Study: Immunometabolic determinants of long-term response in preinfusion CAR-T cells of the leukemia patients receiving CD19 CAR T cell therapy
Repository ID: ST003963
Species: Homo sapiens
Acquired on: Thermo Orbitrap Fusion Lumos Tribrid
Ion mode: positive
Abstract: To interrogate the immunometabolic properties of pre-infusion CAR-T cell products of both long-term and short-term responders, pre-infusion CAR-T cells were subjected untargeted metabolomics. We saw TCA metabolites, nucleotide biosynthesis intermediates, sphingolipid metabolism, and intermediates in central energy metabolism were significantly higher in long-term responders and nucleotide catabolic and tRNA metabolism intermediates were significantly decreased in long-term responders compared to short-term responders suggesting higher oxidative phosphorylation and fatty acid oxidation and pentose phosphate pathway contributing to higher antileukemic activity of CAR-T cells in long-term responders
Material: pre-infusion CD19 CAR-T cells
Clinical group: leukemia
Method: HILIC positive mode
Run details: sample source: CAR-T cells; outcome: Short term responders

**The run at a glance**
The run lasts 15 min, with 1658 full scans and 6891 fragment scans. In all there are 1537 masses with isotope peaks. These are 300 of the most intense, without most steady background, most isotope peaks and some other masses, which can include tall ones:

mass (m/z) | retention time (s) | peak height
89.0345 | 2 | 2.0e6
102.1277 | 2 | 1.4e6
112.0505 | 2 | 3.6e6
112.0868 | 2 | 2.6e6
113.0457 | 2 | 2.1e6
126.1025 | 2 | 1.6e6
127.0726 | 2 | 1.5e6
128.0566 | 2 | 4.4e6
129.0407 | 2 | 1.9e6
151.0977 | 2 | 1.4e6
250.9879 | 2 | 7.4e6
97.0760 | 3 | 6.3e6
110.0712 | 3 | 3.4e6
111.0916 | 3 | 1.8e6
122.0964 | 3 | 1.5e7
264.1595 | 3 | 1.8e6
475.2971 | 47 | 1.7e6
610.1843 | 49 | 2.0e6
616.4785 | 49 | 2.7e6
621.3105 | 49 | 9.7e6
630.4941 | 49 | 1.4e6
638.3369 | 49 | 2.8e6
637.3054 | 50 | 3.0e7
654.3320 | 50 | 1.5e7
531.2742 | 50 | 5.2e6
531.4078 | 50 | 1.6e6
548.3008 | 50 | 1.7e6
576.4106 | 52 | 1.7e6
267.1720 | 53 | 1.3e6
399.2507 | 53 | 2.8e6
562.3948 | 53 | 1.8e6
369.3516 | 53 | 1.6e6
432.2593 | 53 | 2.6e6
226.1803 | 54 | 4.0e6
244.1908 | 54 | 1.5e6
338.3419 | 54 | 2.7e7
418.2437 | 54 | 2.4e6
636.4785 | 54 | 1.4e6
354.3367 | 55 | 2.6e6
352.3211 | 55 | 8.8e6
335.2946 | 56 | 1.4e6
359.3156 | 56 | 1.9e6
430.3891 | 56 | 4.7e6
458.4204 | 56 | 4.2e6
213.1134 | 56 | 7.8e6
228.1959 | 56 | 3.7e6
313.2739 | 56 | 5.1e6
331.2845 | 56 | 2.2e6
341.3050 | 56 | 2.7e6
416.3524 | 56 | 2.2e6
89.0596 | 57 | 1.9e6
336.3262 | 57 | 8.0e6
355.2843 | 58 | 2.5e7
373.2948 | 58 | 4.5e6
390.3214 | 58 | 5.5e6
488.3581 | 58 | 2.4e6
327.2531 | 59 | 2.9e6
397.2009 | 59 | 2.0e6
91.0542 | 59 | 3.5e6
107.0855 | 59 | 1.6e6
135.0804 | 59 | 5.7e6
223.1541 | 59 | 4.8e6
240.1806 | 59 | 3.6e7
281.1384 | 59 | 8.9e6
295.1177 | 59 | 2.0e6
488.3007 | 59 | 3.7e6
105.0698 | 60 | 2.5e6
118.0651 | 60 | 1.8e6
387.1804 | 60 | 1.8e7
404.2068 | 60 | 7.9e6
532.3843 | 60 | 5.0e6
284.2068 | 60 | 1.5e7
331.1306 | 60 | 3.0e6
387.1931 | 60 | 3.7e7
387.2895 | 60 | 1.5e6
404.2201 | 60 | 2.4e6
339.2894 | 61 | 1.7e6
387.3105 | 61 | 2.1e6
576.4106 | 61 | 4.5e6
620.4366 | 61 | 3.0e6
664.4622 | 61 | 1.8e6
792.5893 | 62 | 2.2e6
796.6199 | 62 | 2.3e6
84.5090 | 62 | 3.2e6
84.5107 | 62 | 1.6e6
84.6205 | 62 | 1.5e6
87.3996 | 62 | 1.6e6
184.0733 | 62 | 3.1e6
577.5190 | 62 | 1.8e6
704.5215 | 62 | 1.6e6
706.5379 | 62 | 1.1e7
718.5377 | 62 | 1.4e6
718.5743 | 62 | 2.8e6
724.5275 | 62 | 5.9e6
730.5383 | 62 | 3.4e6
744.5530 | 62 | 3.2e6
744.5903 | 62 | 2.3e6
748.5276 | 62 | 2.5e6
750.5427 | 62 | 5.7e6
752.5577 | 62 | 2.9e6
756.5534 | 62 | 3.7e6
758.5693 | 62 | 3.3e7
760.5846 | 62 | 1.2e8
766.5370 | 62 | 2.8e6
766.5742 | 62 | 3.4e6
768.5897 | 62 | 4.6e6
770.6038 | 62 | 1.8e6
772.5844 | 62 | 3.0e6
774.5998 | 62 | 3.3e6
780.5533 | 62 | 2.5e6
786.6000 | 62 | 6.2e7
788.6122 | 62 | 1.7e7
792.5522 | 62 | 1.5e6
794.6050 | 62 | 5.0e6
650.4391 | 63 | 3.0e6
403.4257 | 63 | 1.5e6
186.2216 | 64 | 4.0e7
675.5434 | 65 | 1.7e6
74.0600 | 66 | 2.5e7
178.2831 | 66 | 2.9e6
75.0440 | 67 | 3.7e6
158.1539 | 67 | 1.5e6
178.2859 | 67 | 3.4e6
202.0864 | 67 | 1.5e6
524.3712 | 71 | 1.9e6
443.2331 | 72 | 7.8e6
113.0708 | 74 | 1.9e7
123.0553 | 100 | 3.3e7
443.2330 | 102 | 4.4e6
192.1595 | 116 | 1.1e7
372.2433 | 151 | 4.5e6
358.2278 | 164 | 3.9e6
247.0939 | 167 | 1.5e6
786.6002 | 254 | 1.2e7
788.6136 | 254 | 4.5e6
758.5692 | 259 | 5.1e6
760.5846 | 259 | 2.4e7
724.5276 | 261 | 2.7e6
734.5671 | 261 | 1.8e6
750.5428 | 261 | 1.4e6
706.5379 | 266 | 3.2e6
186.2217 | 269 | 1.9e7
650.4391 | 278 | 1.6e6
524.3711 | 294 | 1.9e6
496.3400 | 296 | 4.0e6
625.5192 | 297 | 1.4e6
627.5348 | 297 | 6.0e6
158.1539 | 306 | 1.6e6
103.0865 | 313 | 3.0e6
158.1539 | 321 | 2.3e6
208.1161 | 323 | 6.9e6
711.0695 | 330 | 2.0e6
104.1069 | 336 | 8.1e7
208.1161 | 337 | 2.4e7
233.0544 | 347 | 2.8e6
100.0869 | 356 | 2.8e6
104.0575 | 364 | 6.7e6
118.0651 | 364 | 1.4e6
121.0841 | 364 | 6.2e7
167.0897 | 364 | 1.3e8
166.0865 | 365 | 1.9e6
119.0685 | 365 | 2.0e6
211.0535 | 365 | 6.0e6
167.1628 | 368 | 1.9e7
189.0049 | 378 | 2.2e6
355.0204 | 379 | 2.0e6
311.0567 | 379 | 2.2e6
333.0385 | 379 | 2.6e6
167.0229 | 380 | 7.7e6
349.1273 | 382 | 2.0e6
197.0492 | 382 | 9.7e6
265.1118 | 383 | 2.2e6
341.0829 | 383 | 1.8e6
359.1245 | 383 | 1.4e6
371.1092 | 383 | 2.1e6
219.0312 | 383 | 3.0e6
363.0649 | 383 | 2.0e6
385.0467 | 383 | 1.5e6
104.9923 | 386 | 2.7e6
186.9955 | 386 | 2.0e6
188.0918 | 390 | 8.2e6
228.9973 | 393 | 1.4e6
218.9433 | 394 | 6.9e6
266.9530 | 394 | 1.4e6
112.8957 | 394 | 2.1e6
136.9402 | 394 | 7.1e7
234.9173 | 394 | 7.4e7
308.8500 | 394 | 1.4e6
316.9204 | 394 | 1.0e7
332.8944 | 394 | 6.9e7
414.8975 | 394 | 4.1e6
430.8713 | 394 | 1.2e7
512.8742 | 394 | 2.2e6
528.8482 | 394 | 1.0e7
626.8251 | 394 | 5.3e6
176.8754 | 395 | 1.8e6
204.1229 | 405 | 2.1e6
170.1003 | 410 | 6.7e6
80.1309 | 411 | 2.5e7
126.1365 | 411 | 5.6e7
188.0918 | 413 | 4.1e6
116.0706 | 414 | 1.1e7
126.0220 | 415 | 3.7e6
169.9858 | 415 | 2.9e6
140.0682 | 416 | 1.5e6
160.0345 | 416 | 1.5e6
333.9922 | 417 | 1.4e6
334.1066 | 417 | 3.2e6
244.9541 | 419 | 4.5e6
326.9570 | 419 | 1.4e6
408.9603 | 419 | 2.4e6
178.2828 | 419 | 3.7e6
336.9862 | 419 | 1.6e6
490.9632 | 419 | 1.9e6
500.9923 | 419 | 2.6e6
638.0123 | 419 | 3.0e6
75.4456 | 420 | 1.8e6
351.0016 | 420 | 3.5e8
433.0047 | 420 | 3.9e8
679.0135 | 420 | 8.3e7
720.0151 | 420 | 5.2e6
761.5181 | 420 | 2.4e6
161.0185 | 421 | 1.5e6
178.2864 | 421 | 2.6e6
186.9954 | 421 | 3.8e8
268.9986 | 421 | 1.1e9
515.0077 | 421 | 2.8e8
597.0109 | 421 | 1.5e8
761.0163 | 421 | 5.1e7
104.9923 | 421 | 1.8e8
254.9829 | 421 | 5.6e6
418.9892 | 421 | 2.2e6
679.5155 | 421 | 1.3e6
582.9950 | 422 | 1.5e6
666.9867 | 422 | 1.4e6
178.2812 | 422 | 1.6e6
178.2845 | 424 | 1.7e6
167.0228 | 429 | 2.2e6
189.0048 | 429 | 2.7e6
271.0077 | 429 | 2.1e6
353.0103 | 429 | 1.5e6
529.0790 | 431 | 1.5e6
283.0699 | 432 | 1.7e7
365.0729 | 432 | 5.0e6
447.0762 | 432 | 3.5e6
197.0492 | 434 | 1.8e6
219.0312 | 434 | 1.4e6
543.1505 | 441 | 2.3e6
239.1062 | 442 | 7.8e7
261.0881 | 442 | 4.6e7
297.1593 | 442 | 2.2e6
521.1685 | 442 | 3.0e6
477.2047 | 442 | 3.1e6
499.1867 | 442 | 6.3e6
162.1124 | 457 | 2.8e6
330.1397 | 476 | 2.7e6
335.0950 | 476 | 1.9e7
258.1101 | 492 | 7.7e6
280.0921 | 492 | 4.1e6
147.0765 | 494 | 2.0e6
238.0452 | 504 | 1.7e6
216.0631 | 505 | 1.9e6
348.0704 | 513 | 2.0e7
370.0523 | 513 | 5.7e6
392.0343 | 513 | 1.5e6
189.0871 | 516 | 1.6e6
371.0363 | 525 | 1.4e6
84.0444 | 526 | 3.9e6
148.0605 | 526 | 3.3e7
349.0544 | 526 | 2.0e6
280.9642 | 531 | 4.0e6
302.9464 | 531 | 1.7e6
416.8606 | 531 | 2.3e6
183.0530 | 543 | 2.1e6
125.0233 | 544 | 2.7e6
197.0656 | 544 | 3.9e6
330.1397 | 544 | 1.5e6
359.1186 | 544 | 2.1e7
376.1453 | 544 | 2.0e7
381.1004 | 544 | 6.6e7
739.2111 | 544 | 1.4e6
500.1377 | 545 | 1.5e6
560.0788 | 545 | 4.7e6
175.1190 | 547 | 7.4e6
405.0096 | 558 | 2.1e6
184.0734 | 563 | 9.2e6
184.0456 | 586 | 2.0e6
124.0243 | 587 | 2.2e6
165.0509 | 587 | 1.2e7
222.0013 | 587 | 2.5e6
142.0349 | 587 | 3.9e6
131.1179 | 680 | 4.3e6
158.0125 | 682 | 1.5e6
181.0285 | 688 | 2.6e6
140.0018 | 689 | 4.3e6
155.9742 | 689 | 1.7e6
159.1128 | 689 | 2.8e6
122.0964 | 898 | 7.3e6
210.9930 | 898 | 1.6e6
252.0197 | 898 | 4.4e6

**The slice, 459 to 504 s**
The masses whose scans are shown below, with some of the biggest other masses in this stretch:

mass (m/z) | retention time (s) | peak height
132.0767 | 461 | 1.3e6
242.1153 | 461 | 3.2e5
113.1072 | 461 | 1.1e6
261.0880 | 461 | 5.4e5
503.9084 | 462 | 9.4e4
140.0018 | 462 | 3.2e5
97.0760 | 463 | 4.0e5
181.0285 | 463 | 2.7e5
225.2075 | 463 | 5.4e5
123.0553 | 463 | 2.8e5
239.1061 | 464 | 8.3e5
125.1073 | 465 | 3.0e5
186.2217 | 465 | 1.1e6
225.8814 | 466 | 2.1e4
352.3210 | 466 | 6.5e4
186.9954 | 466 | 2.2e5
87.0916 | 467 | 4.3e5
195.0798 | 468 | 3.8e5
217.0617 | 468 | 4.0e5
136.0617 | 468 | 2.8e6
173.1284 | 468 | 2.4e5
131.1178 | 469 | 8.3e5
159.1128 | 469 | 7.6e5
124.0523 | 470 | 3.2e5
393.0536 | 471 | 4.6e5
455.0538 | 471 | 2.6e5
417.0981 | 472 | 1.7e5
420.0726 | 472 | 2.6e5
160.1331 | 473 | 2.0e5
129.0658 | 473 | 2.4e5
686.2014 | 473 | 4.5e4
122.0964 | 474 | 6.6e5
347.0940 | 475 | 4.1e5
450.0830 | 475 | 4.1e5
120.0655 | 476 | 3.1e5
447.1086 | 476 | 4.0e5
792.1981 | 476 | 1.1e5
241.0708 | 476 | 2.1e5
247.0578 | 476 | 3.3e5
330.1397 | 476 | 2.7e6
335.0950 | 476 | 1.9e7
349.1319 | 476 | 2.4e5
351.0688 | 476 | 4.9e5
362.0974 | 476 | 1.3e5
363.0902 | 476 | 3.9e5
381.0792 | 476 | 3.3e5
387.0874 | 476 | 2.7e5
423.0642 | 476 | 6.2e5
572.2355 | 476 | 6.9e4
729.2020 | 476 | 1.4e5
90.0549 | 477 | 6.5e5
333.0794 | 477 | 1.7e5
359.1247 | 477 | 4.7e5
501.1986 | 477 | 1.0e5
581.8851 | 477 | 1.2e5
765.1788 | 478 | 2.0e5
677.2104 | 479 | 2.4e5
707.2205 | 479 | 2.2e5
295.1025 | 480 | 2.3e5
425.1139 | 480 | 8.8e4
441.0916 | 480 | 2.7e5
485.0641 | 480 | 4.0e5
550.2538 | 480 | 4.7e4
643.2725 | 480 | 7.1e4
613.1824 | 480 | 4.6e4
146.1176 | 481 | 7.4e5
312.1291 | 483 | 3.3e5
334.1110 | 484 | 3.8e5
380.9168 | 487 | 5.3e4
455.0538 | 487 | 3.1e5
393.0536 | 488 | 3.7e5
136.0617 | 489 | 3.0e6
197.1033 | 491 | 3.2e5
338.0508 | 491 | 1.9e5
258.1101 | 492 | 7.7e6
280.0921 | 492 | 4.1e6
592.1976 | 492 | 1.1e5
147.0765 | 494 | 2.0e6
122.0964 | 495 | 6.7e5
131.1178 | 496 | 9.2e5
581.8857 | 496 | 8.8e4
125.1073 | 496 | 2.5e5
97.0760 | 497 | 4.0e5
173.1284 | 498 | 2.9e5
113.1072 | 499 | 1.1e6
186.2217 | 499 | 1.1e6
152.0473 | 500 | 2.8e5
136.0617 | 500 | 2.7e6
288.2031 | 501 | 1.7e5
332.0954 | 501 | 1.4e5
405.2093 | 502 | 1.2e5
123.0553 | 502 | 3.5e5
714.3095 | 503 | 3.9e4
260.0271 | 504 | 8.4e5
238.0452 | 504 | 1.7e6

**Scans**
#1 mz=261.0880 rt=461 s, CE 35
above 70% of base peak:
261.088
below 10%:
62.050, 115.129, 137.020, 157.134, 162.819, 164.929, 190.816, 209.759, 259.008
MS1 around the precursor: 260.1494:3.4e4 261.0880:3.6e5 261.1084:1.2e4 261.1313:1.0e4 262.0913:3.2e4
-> The ion is C8H18N2NaO4S+. This scan alone may not settle the call.

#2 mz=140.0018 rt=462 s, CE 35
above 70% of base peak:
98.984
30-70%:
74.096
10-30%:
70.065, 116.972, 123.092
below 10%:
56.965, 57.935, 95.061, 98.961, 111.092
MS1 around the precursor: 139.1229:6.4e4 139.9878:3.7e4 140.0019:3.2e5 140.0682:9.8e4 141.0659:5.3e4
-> Reads as inorganic or metal-containing ion.

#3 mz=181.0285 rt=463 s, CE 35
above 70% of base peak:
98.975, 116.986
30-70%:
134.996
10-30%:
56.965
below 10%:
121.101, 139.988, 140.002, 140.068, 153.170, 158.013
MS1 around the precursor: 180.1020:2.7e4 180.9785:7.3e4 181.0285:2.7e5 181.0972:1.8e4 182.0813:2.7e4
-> Reads as inorganic or metal-containing ion.

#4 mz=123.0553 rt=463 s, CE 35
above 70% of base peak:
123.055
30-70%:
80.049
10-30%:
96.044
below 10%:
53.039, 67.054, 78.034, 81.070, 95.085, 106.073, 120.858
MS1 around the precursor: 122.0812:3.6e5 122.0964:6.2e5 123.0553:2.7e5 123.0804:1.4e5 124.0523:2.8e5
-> [M+H]+ of C6H6N2O; probably Nicotinamide, NC(=O)c1cccnc1 or a near isomer. Likely class: Pyridines and derivatives. The spectrum may be mixed.
Annotated peaks:
53.039 = C4H5+ (loss of C2H2N2O)
67.054 = C5H7+ (loss of CN2O)
78.034 = C5H4N+ (loss of CH3NO)
80.049 = C5H6N+ (loss of HNCO)
96.044 = C5H6NO+ (loss of HCN)
123.055 = C6H7N2O+ (precursor)
Possible structures for C6H6N2O [M+H]+ (probability):
Nicotinamide, NC(=O)c1cccnc1: 0.46
something else: 0.54

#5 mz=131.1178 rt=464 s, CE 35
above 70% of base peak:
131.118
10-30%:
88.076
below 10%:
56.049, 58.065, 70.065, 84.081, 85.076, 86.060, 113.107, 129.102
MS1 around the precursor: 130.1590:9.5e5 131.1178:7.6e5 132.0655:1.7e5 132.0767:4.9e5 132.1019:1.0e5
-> [M+H]+ of C6H14N2O. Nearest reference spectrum 1-Piperazineethanol, N1CCN(CCO)CC1; the fit is partial, so an isomer is as likely.
Annotated peaks:
56.049 = C3H6N+ (loss of C3H9NO)
58.065 = C3H8N+ (loss of C3H7NO)
70.065 = C4H8N+ (loss of C2H7NO)
84.081 = C5H10N+ (loss of CH5NO)
88.076 = C4H10NO+ (loss of C2H5N)
113.107 = C6H13N2+ (loss of H2O)
131.118 = C6H15N2O+ (precursor)

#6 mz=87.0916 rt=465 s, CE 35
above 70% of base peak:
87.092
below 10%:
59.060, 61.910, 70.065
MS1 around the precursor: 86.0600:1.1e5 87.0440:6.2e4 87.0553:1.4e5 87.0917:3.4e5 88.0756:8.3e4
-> C4H11N2+; most likely C4H10N2 as [M+H]+. No structure assigned.
Annotated peaks:
59.060 = C2H7N2+ (loss of C2H4)
70.065 = C4H8N+ (loss of NH3)
87.092 = C4H11N2+ (precursor)
Possible structures for C4H10N2 [M+H]+ (probability):
Piperazine, C1CNCCN1: 0.13
something else: 0.87

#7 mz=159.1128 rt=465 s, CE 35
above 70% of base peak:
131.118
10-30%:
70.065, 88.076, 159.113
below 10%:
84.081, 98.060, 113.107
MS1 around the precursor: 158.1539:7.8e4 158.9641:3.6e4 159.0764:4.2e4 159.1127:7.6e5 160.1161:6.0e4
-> The ion is C7H15N2O2+. Likely class: Diazinanes.
Annotated peaks:
70.065 = C4H8N+ (loss of C3H7NO2)
88.076 = C4H10NO+ (loss of C3H5NO)
98.060 = C5H8NO+ (loss of C2H7NO)
131.118 = C6H15N2O+ (loss of CO)
159.113 = C7H15N2O2+ (precursor)

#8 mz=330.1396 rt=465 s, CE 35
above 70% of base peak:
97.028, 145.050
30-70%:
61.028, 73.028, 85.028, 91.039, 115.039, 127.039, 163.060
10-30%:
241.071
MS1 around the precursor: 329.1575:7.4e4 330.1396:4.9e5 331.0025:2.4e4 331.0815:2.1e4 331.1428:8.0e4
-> C11H24NO10+; most likely C11H20O10 as [M+NH4]+. No structure assigned. Likely class: Organooxygen compounds.
Annotated peaks:
61.028 = C2H5O2+
73.028 = C3H5O2+
85.028 = C4H5O2+
91.039 = C3H7O3+
97.028 = C5H5O2+
115.039 = C5H7O3+
127.039 = C6H7O3+
145.050 = C6H9O4+
163.060 = C6H11O5+ (loss of C5H13NO5)
241.071 = C11H13O6+
Possible structures for C11H20O10 [M+NH4]+ (probability):
Vicianose, OC1COC(OCC2OC(O)C(O)C(O)C2O)C(O)C1O: 0.14
Glcp-(1<->1)-Xylp, OCC1OC(OC2OCC(O)C(O)C2O)C(O)C(O)C1O: 0.07
Galactose-beta-1,4-xylose, OCC1OC(OC2COC(O)C(O)C2O)C(O)C(O)C1O: 0.07
sambubiose, OCC1OC(O)C(OC2OCC(O)C(O)C2O)C(O)C1O: 0.04
beta-Gal-(1->3)-Ara, OCC1OC(OC2C(O)COC(O)C2O)C(O)C(O)C1O: 0.04
something else: 0.64

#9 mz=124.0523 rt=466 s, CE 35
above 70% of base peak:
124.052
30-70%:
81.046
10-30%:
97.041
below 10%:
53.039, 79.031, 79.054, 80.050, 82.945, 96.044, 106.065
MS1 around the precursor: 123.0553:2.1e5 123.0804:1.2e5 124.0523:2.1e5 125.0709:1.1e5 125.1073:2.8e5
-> Neutral losses: HCN to 97.041, HNCO to 81.046. Fragments with one fitting formula: 96.044 C5H6NO+, 80.050 C5H6N+, 53.039 C4H5+. Ranked ion formulas (unconfirmed): C3H11NO2P+, score 0.08. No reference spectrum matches.

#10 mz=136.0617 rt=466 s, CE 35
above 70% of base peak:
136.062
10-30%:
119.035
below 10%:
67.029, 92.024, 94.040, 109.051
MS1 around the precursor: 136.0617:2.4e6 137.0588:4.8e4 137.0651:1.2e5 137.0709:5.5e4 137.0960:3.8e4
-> C5H5N5, seen as [M+H]+. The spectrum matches Adenine, Nc1ncnc2[nH]cnc12 (MSI level 2).
Annotated peaks:
67.029 = C3H3N2+ (loss of C2H3N3)
92.024 = C4H2N3+ (loss of CH4N2)
94.040 = C4H4N3+ (loss of CH2N2)
109.051 = C4H5N4+ (loss of HCN)
119.035 = C5H3N4+ (loss of NH3)
136.062 = C5H6N5+ (precursor)

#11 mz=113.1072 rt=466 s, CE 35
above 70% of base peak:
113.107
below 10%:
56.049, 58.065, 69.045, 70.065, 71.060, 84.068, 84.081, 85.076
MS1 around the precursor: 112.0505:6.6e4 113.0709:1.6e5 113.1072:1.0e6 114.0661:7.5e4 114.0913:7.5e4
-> Level 2: 1,4-Diazabicyclo[2.2.2]octane | C6H12N2 | [M+H]+ | C1CN2CCN1CC2. (Organoheterocyclic compounds / Diazinanes).
Annotated peaks:
56.049 = C3H6N+ (loss of C3H7N)
58.065 = C3H8N+ (loss of C3H5N)
70.065 = C4H8N+ (loss of C2H5N)
84.081 = C5H10N+ (loss of CH3N)
113.107 = C6H13N2+ (precursor)

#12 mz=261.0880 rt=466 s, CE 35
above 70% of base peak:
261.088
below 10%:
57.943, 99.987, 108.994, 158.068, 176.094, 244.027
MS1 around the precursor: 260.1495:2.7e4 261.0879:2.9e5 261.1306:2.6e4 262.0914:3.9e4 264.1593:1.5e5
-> The ion is C8H18N2NaO4S+. This ion alone may not settle the call.

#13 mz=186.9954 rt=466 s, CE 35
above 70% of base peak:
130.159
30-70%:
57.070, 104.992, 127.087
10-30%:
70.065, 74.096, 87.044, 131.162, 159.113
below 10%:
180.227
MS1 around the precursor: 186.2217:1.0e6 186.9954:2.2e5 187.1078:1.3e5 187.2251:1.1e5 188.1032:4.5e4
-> Formula: undetermined. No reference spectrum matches. The spectrum may be mixed.

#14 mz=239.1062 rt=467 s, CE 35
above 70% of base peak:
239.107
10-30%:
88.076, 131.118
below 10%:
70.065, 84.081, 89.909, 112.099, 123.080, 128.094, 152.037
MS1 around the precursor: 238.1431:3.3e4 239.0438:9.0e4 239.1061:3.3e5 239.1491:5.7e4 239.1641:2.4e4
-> Level 3: C8H18N2O4S | [M+H]+ | 4-(2-Hydroxyethyl)-1-piperazineethanesulfonic acid or isomer | C(O)CN1CCN(CCS(=O)(=O)O)CC1.
Annotated peaks:
70.065 = C4H8N+ (loss of C4H11NO4S)
84.081 = C5H10N+ (loss of C3H9NO4S)
88.076 = C4H10NO+ (loss of C4H9NO3S)
131.118 = C6H15N2O+ (loss of C2H4O3S)
152.037 = C4H10NO3S+ (loss of C4H9NO)
239.107 = C8H19N2O4S+ (precursor)

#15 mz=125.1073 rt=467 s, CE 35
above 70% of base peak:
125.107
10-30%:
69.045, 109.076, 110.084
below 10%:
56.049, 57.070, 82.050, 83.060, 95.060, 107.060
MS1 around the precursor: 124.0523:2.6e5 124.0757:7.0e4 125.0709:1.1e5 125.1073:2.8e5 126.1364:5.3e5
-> The ion is C7H13N2+.
Annotated peaks:
56.049 = C3H6N+ (loss of C4H7N)
57.070 = C4H9+ (loss of C3H4N2)
69.045 = C3H5N2+ (loss of C4H8)
83.060 = C4H7N2+ (loss of C3H6)
95.060 = C5H7N2+ (loss of C2H6)
109.076 = C6H9N2+ (loss of CH4)
125.107 = C7H13N2+ (precursor)

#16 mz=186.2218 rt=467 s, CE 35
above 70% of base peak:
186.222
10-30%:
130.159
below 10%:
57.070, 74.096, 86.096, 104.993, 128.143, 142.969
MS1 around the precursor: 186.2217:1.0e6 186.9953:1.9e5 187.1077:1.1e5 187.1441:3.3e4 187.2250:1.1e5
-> The ion is C12H28N+. Likely class: Organonitrogen compounds.
Annotated peaks:
57.070 = C4H9+ (loss of C8H19N)
74.096 = C4H12N+ (loss of C8H16)
128.143 = C8H18N+ (loss of C4H10)
130.159 = C8H20N+ (loss of C4H8)
186.222 = C12H28N+ (precursor)

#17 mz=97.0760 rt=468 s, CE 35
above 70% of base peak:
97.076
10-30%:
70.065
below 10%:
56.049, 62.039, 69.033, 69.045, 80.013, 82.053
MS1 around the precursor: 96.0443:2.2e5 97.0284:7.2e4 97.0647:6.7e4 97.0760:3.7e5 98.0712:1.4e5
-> The ion is C5H9N2+.
Annotated peaks:
56.049 = C3H6N+ (loss of C2H3N)
69.045 = C3H5N2+ (loss of C2H4)
70.065 = C4H8N+ (loss of HCN)
97.076 = C5H9N2+ (precursor)

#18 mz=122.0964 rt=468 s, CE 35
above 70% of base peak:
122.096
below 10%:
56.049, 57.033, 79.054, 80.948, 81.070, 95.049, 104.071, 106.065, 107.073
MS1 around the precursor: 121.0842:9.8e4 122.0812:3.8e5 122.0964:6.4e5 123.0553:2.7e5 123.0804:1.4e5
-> The ion is C8H12N+. Likely class: Pyridines and derivatives.
Annotated peaks:
56.049 = C3H6N+ (loss of C5H6)
79.054 = C6H7+ (loss of C2H5N)
81.070 = C6H9+ (loss of C2H3N)
106.065 = C7H8N+ (loss of CH4)
107.073 = C7H9N+•
122.096 = C8H12N+ (precursor)

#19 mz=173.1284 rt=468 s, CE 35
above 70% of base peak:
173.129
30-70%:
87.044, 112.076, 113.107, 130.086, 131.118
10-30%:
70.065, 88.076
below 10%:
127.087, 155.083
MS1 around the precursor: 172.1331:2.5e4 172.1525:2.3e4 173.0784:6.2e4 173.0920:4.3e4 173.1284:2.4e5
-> [M+H]+ of C8H16N2O2; a weak lead is 1-[4-(2-hydroxyethyl)piperazin-1-yl]ethanone, CC(=O)N1CCN(CCO)CC1 or something close to it.
Annotated peaks:
70.065 = C4H8N+ (loss of C4H9NO2)
87.044 = C4H7O2+ (loss of C4H10N2)
88.076 = C4H10NO+ (loss of C4H7NO)
112.076 = C6H10NO+ (loss of C2H7NO)
113.107 = C6H13N2+ (loss of C2H4O2)
127.087 = C6H11N2O+ (loss of C2H6O)
130.086 = C6H12NO2+ (loss of C2H5N)
131.118 = C6H15N2O+ (loss of C2H2O)
173.129 = C8H17N2O2+ (precursor)
Possible structures for C8H16N2O2 [M+H]+ (probability):
1-[4-(2-hydroxyethyl)piperazin-1-yl]ethanone, CC(=O)N1CCN(CCO)CC1: 0.40
2-piperazin-1-ylethyl acetate, CC(=O)OCCN1CCNCC1: 0.11
something else: 0.49

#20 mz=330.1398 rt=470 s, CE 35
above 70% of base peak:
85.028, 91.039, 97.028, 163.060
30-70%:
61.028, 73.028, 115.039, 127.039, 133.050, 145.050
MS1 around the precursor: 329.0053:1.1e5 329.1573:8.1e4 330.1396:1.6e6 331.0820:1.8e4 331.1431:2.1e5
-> C11H24NO10+; most likely C11H20O10 as [M+NH4]+. No structure assigned.
Annotated peaks:
61.028 = C2H5O2+
73.028 = C3H5O2+
85.028 = C4H5O2+
91.039 = C3H7O3+
97.028 = C5H5O2+
115.039 = C5H7O3+
127.039 = C6H7O3+
133.050 = C5H9O4+ (loss of C6H15NO6)
145.050 = C6H9O4+
163.060 = C6H11O5+ (loss of C5H13NO5)
Possible structures for C11H20O10 [M+NH4]+ (probability):
Vicianose, OC1COC(OCC2OC(O)C(O)C(O)C2O)C(O)C1O: 0.14
Glcp-(1<->1)-Xylp, OCC1OC(OC2OCC(O)C(O)C2O)C(O)C(O)C1O: 0.07
Galactose-beta-1,4-xylose, OCC1OC(OC2COC(O)C(O)C2O)C(O)C(O)C1O: 0.07
sambubiose, OCC1OC(O)C(OC2OCC(O)C(O)C2O)C(O)C1O: 0.04
beta-Gal-(1->3)-Ara, OCC1OC(OC2C(O)COC(O)C2O)C(O)C(O)C1O: 0.04
something else: 0.64

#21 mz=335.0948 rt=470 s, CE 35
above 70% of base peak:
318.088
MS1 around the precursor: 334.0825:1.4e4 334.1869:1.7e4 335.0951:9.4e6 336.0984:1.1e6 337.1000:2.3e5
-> Elutes with scan 8, and together they fit one molecule, C11H20O10, as [M+NH4]+ there and [M+Na]+ here. So this ion is probably C11H20NaO10+.

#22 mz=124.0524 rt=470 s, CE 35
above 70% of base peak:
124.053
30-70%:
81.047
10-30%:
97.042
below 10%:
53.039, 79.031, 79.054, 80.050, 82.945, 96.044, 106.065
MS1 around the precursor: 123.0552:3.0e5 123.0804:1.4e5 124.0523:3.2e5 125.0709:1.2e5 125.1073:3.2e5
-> Neutral losses: HCN to 97.042, HNCO to 81.047. Fragments with one fitting formula: 96.044 C5H6NO+, 80.050 C5H6N+, 79.054 C6H7+, 53.039 C4H5+. Formula: undetermined. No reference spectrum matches.

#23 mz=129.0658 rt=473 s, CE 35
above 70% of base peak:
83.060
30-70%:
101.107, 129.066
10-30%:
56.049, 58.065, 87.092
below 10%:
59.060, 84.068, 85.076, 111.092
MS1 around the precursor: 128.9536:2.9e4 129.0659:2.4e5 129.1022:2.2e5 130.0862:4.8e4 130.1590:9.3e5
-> Tentative composition C5H9N2O2+. This spectrum alone may not be enough to confirm it. The spectrum may be mixed.
Annotated peaks:
56.049 = C3H6N+ (loss of C2H3NO2)
58.065 = C3H8N+ (loss of C2HNO2)
59.060 = C2H7N2+ (loss of C3H2O2)
83.060 = C4H7N2+ (loss of CH2O2)
85.076 = C4H9N2+ (loss of CO2)
129.066 = C5H9N2O2+ (precursor)

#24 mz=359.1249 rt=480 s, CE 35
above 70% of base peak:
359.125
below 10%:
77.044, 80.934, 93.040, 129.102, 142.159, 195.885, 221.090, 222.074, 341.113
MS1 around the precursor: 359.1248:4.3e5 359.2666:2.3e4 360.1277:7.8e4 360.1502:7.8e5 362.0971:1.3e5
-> Neutral losses: H2O to 341.113. Fragments with one fitting formula: 142.159 C9H20N+, 129.102 C6H13N2O+. Formula: undetermined. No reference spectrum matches.

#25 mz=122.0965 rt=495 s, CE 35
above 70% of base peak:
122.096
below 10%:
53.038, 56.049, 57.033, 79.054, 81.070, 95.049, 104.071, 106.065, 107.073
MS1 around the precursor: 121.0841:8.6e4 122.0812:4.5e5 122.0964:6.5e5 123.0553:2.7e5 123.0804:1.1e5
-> C8H12N+; most likely C8H11N as [M+H]+. No structure assigned. Likely class: Pyridines and derivatives.
Annotated peaks:
53.038 = C4H5+ (loss of C4H7N)
56.049 = C3H6N+ (loss of C5H6)
79.054 = C6H7+ (loss of C2H5N)
81.070 = C6H9+ (loss of C2H3N)
106.065 = C7H8N+ (loss of CH4)
107.073 = C7H9N+•
122.096 = C8H12N+ (precursor)
Possible structures for C8H11N [M+H]+ (probability):
2,4,6-Trimethylpyridine, Cc1cc(C)nc(C)c1: 0.40
2,3,6-trimethylpyridine, Cc1ccc(C)c(C)n1: 0.06
something else: 0.54

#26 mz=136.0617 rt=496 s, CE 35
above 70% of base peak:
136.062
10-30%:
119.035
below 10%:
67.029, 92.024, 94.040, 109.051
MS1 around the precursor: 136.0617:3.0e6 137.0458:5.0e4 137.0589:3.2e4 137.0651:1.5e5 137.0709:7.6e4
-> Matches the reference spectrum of Adenine. Formula C5H5N5, ion [M+H]+, structure Nc1ncnc2[nH]cnc12. Belongs to Organoheterocyclic compounds > Imidazopyrimidines.
Annotated peaks:
67.029 = C3H3N2+ (loss of C2H3N3)
92.024 = C4H2N3+ (loss of CH4N2)
94.040 = C4H4N3+ (loss of CH2N2)
109.051 = C4H5N4+ (loss of HCN)
119.035 = C5H3N4+ (loss of NH3)
136.062 = C5H6N5+ (precursor)

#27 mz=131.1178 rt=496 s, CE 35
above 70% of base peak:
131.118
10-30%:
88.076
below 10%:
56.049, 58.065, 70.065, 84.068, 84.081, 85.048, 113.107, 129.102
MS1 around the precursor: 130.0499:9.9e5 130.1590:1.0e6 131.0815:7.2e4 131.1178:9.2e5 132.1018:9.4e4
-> Formula C6H14N2O, ion [M+H]+. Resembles 1-Piperazineethanol (OCCN1CCNCC1) but not peak for peak; possibly an isomer.
Annotated peaks:
56.049 = C3H6N+ (loss of C3H9NO)
58.065 = C3H8N+ (loss of C3H7NO)
70.065 = C4H8N+ (loss of C2H7NO)
84.081 = C5H10N+ (loss of CH5NO)
88.076 = C4H10NO+ (loss of C2H5N)
113.107 = C6H13N2+ (loss of H2O)
131.118 = C6H15N2O+ (precursor)

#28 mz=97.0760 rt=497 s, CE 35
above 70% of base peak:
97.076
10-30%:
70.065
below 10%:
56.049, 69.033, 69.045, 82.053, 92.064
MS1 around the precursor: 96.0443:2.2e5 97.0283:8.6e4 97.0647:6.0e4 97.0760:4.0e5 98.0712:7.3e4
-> The ion is C5H9N2+.
Annotated peaks:
56.049 = C3H6N+ (loss of C2H3N)
69.045 = C3H5N2+ (loss of C2H4)
70.065 = C4H8N+ (loss of HCN)
97.076 = C5H9N2+ (precursor)

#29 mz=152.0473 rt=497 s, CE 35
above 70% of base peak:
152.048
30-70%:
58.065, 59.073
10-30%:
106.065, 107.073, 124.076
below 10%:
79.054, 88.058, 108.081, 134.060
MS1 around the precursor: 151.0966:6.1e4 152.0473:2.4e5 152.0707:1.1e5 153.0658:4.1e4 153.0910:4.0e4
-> The ion is C6H11KNO+. This ion alone may not settle the call.
Annotated peaks:
58.065 = C3H8N+ (loss of C3H3KO)
79.054 = C6H7+
152.048 = C6H11KNO+ (precursor)

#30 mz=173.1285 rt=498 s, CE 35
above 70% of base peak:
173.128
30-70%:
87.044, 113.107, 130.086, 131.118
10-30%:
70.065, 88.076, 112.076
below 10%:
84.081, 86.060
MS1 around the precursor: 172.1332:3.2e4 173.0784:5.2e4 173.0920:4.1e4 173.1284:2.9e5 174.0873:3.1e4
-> The ion is C8H17N2O2+.
Annotated peaks:
70.065 = C4H8N+ (loss of C4H9NO2)
84.081 = C5H10N+ (loss of C3H7NO2)
86.060 = C4H8NO+ (loss of C4H9NO)
87.044 = C4H7O2+ (loss of C4H10N2)
88.076 = C4H10NO+ (loss of C4H7NO)
112.076 = C6H10NO+ (loss of C2H7NO)
113.107 = C6H13N2+ (loss of C2H4O2)
130.086 = C6H12NO2+ (loss of C2H5N)
131.118 = C6H15N2O+ (loss of C2H2O)
173.128 = C8H17N2O2+ (precursor)

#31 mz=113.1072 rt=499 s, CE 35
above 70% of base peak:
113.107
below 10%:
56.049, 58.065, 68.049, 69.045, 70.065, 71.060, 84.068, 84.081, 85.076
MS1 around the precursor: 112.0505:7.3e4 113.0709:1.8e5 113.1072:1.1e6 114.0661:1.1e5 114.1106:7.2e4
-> [M+H]+ of C6H12N2. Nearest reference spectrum 1,4-Diazabicyclo[2.2.2]octane, C1CN2CCN1CC2; the fit is partial, so an isomer is as likely. Class: Diazinanes.
Annotated peaks:
56.049 = C3H6N+ (loss of C3H7N)
58.065 = C3H8N+ (loss of C3H5N)
70.065 = C4H8N+ (loss of C2H5N)
84.081 = C5H10N+ (loss of CH3N)
113.107 = C6H13N2+ (precursor)

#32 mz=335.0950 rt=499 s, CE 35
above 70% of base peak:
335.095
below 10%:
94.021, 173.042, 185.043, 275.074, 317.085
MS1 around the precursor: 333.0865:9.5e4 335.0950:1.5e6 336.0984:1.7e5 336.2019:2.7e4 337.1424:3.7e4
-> This mass peaks at the same time as that of scan 8, and together they fit one molecule, C11H20O10, as [M+NH4]+ there and [M+Na]+ here. The ion is then C11H20NaO10+.
Annotated peaks:
173.042 = C5H10NaO5+ (loss of C6H10O5)
185.043 = C6H10NaO5+ (loss of C5H10O5)
275.074 = C9H16NaO8+ (loss of C2H4O2)
317.085 = C11H18NaO9+ (loss of H2O)
335.095 = C11H20NaO10+ (precursor)
Possible structures for C11H20O10 [M+Na]+ (probability):
Gaxilose, O=CC(O)C(O)C(CO)OC1OC(CO)C(O)C(O)C1O: 0.26
Galactose-beta-1,4-xylose, OCC1OC(OC2COC(O)C(O)C2O)C(O)C(O)C1O: 0.10
O=CC(O)C(O)C(O)COC1OC(CO)C(O)C(O)C1O: 0.06
2-O-b-Galactopyranosyl-xylose, OCC1OC(OC2C(O)OCC(O)C2O)C(O)C(O)C1O: 0.05
beta-Gal-(1->3)-Ara, OCC1OC(OC2C(O)COC(O)C2O)C(O)C(O)C1O: 0.05
something else: 0.48

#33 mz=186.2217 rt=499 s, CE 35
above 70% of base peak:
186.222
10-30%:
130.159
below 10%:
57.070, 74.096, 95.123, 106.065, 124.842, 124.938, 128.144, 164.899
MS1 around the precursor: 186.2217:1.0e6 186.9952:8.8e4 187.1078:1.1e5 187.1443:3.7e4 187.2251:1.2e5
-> The ion is C12H28N+. Likely class: Organonitrogen compounds.
Annotated peaks:
57.070 = C4H9+ (loss of C8H19N)
74.096 = C4H12N+ (loss of C8H16)
128.144 = C8H18N+ (loss of C4H10)
130.159 = C8H20N+ (loss of C4H8)
186.222 = C12H28N+ (precursor)

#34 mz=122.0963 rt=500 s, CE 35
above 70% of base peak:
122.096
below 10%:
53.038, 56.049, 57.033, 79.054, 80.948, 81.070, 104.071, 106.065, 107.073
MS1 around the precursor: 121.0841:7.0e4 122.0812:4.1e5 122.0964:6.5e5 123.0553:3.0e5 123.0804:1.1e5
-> C8H12N+; most likely C8H11N as [M+H]+. No structure assigned.
Annotated peaks:
53.038 = C4H5+ (loss of C4H7N)
56.049 = C3H6N+ (loss of C5H6)
79.054 = C6H7+ (loss of C2H5N)
81.070 = C6H9+ (loss of C2H3N)
106.065 = C7H8N+ (loss of CH4)
107.073 = C7H9N+•
122.096 = C8H12N+ (precursor)
Possible structures for C8H11N [M+H]+ (probability):
2,4,6-Trimethylpyridine, Cc1cc(C)nc(C)c1: 0.40
2,3,6-trimethylpyridine, Cc1ccc(C)c(C)n1: 0.06
something else: 0.54

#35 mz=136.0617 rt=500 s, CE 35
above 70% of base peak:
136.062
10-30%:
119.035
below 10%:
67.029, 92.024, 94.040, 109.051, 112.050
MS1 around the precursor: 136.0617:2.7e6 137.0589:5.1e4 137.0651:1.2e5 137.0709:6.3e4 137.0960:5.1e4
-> Level 2: Adenine | C5H5N5 | [M+H]+ | Nc1ncnc2[nH]cnc12. Belongs to Imidazopyrimidines.
Annotated peaks:
67.029 = C3H3N2+ (loss of C2H3N3)
92.024 = C4H2N3+ (loss of CH4N2)
94.040 = C4H4N3+ (loss of CH2N2)
109.051 = C4H5N4+ (loss of HCN)
119.035 = C5H3N4+ (loss of NH3)
136.062 = C5H6N5+ (precursor)

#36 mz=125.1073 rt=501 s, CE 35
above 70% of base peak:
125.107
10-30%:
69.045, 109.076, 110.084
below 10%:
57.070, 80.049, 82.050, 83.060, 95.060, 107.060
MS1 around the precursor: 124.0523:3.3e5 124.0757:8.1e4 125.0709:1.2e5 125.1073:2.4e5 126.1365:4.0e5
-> The ion is C7H13N2+.
Annotated peaks:
57.070 = C4H9+ (loss of C3H4N2)
69.045 = C3H5N2+ (loss of C4H8)
80.049 = C5H6N+ (loss of C2H7N)
83.060 = C4H7N2+ (loss of C3H6)
95.060 = C5H7N2+ (loss of C2H6)
109.076 = C6H9N2+ (loss of CH4)
125.107 = C7H13N2+ (precursor)

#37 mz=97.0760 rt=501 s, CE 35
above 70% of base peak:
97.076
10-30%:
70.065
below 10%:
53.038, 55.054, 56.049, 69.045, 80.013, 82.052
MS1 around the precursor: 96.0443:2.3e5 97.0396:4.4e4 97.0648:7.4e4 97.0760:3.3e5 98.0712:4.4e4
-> The ion is C5H9N2+.
Annotated peaks:
53.038 = C4H5+ (loss of CH4N2)
55.054 = C4H7+ (loss of CH2N2)
56.049 = C3H6N+ (loss of C2H3N)
69.045 = C3H5N2+ (loss of C2H4)
70.065 = C4H8N+ (loss of HCN)
97.076 = C5H9N2+ (precursor)

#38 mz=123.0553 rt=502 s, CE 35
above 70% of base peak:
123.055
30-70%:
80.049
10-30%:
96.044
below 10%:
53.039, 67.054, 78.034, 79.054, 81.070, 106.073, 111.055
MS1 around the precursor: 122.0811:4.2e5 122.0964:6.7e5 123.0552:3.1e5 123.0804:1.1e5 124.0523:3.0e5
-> Formula C6H6N2O, ion [M+H]+. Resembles Nicotinamide (c1(C(N)=O)cccnc1) but not peak for peak; possibly an isomer. The isomer Isonicotinamide (NC(=O)c1ccncc1) fits about as well.
Annotated peaks:
53.039 = C4H5+ (loss of C2H2N2O)
78.034 = C5H4N+ (loss of CH3NO)
80.049 = C5H6N+ (loss of HNCO)
96.044 = C5H6NO+ (loss of HCN)
123.055 = C6H7N2O+ (precursor)

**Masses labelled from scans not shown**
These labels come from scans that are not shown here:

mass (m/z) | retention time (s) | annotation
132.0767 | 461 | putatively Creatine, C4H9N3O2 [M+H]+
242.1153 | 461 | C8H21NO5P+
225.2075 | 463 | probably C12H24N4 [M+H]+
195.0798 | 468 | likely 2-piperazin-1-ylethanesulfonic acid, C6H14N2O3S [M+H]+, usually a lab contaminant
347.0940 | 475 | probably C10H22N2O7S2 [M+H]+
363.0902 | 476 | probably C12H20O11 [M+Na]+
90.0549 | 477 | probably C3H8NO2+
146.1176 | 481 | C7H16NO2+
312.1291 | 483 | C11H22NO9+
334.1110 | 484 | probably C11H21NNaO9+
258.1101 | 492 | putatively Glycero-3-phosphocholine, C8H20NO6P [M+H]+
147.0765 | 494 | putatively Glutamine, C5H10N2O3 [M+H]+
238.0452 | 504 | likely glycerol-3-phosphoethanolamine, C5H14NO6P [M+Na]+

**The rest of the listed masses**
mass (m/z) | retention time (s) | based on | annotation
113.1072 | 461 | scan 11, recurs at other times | putatively 1,4-Diazabicyclo[2.2.2]octane, C6H12N2 [M+H]+, usually a lab contaminant (perhaps background, or a peak's tail)
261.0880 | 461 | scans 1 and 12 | probably C8H18N2NaO4S+
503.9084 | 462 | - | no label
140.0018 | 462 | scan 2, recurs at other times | probably an inorganic or metal-containing ion (perhaps background, or a peak's tail)
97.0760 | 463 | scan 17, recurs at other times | C5H9N2+ (perhaps background, or a peak's tail)
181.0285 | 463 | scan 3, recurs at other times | probably an inorganic or metal-containing ion (perhaps background, or a peak's tail)
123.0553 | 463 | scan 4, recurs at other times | likely Nicotinamide or an isomer, C6H6N2O [M+H]+ (the spectrum may be mixed) (perhaps background, or a peak's tail)
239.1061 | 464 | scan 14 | tentatively 4-(2-Hydroxyethyl)-1-piperazineethanesulfonic acid or an isomer, C8H18N2O4S [M+H]+, usually a lab contaminant
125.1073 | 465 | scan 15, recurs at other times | C7H13N2+ (perhaps background, or a peak's tail)
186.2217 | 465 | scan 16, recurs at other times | C12H28N+ (perhaps background, or a peak's tail)
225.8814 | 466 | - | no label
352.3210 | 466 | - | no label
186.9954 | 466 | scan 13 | no label
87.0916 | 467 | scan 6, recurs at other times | probably C4H10N2 [M+H]+ (perhaps background, or a peak's tail)
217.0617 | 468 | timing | probably [M+Na]+ of the molecule that gives 195.0798 (likely 2-piperazin-1-ylethanesulfonic acid), usually a lab contaminant
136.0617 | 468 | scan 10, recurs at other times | putatively Adenine, C5H5N5 [M+H]+ (perhaps background, or a peak's tail)
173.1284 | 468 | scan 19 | tentatively 1-[4-(2-hydroxyethyl)piperazin-1-yl]ethanone or an isomer, C8H16N2O2 [M+H]+
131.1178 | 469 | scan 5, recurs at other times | tentatively 1-Piperazineethanol or an isomer, C6H14N2O [M+H]+, usually a lab contaminant (perhaps background, or a peak's tail)
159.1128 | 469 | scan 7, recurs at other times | C7H15N2O2+ (perhaps background, or a peak's tail)
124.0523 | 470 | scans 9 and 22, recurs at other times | no label (perhaps background, or a peak's tail)
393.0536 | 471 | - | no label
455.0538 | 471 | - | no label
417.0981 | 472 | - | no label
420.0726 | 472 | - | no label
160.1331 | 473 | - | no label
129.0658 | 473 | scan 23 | tentatively C5H9N2O2+ (the spectrum may be mixed)
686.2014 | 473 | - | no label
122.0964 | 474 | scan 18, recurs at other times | C8H12N+ (perhaps background, or a peak's tail)
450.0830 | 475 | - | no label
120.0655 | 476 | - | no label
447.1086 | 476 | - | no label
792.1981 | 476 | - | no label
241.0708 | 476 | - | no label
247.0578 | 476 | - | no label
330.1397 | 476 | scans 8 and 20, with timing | probably [M+NH4]+ of the molecule that gives 335.0950 (C11H20O10)
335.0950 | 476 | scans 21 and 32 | probably C11H20O10 [M+Na]+
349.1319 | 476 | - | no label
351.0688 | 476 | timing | probably [M+K]+ of the molecule that gives 335.0950 (C11H20O10)
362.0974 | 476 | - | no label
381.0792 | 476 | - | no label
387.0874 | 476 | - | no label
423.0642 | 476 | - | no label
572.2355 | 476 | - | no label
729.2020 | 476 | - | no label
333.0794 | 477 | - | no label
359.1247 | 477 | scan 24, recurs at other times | no label (perhaps background, or a peak's tail)
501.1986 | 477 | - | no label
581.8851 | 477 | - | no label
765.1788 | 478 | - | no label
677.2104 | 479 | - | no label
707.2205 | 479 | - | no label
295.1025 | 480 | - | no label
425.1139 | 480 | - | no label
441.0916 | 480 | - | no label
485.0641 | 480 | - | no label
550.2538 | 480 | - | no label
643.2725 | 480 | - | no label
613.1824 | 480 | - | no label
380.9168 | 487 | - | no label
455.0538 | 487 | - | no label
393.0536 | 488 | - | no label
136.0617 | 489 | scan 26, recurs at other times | putatively Adenine, C5H5N5 [M+H]+ (perhaps background, or a peak's tail)
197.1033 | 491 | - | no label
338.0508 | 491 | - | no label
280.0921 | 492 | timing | probably [M+Na]+ of the molecule that gives 258.1101 (putatively Glycero-3-phosphocholine)
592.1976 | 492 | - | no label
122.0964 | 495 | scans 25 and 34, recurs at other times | probably C8H11N [M+H]+ (perhaps background, or a peak's tail)
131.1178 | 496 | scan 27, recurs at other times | tentatively 1-Piperazineethanol or an isomer, C6H14N2O [M+H]+, usually a lab contaminant (perhaps background, or a peak's tail)
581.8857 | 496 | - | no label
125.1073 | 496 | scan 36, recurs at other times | C7H13N2+ (perhaps background, or a peak's tail)
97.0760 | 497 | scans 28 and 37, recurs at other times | C5H9N2+ (perhaps background, or a peak's tail)
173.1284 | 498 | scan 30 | C8H17N2O2+
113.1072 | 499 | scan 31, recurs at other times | tentatively 1,4-Diazabicyclo[2.2.2]octane or an isomer, C6H12N2 [M+H]+, usually a lab contaminant (perhaps background, or a peak's tail)
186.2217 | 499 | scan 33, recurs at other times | C12H28N+ (perhaps background, or a peak's tail)
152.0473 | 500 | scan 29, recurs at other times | probably C6H11KNO+ (perhaps background, or a peak's tail)
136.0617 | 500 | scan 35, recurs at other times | putatively Adenine, C5H5N5 [M+H]+ (perhaps background, or a peak's tail)
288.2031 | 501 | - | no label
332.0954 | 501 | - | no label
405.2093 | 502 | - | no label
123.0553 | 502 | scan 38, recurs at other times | tentatively Nicotinamide or an isomer, C6H6N2O [M+H]+ (perhaps background, or a peak's tail)
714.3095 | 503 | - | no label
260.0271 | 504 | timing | probably [M+2Na-H]+ of the molecule that gives 238.0452 (likely glycerol-3-phosphoethanolamine)

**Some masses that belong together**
- At 468 s, 2 masses probably come from one molecule, likely 2-piperazin-1-ylethanesulfonic acid (C6H14N2O3S), usually a lab contaminant: 195.0798 [M+H]+ and 217.0617 [M+Na]+.
- At 476 s, 3 masses probably come from one molecule, C11H20O10: 335.0950 [M+Na]+, 330.1397 [M+NH4]+ and 351.0688 [M+K]+.
- At 492 s, 2 masses probably come from one molecule, putatively Glycero-3-phosphocholine (C8H20NO6P): 258.1101 [M+H]+ and 280.0921 [M+Na]+.
- At 504 s, 2 masses probably come from one molecule, likely glycerol-3-phosphoethanolamine (C5H14NO6P): 238.0452 [M+Na]+ and 260.0271 [M+2Na-H]+.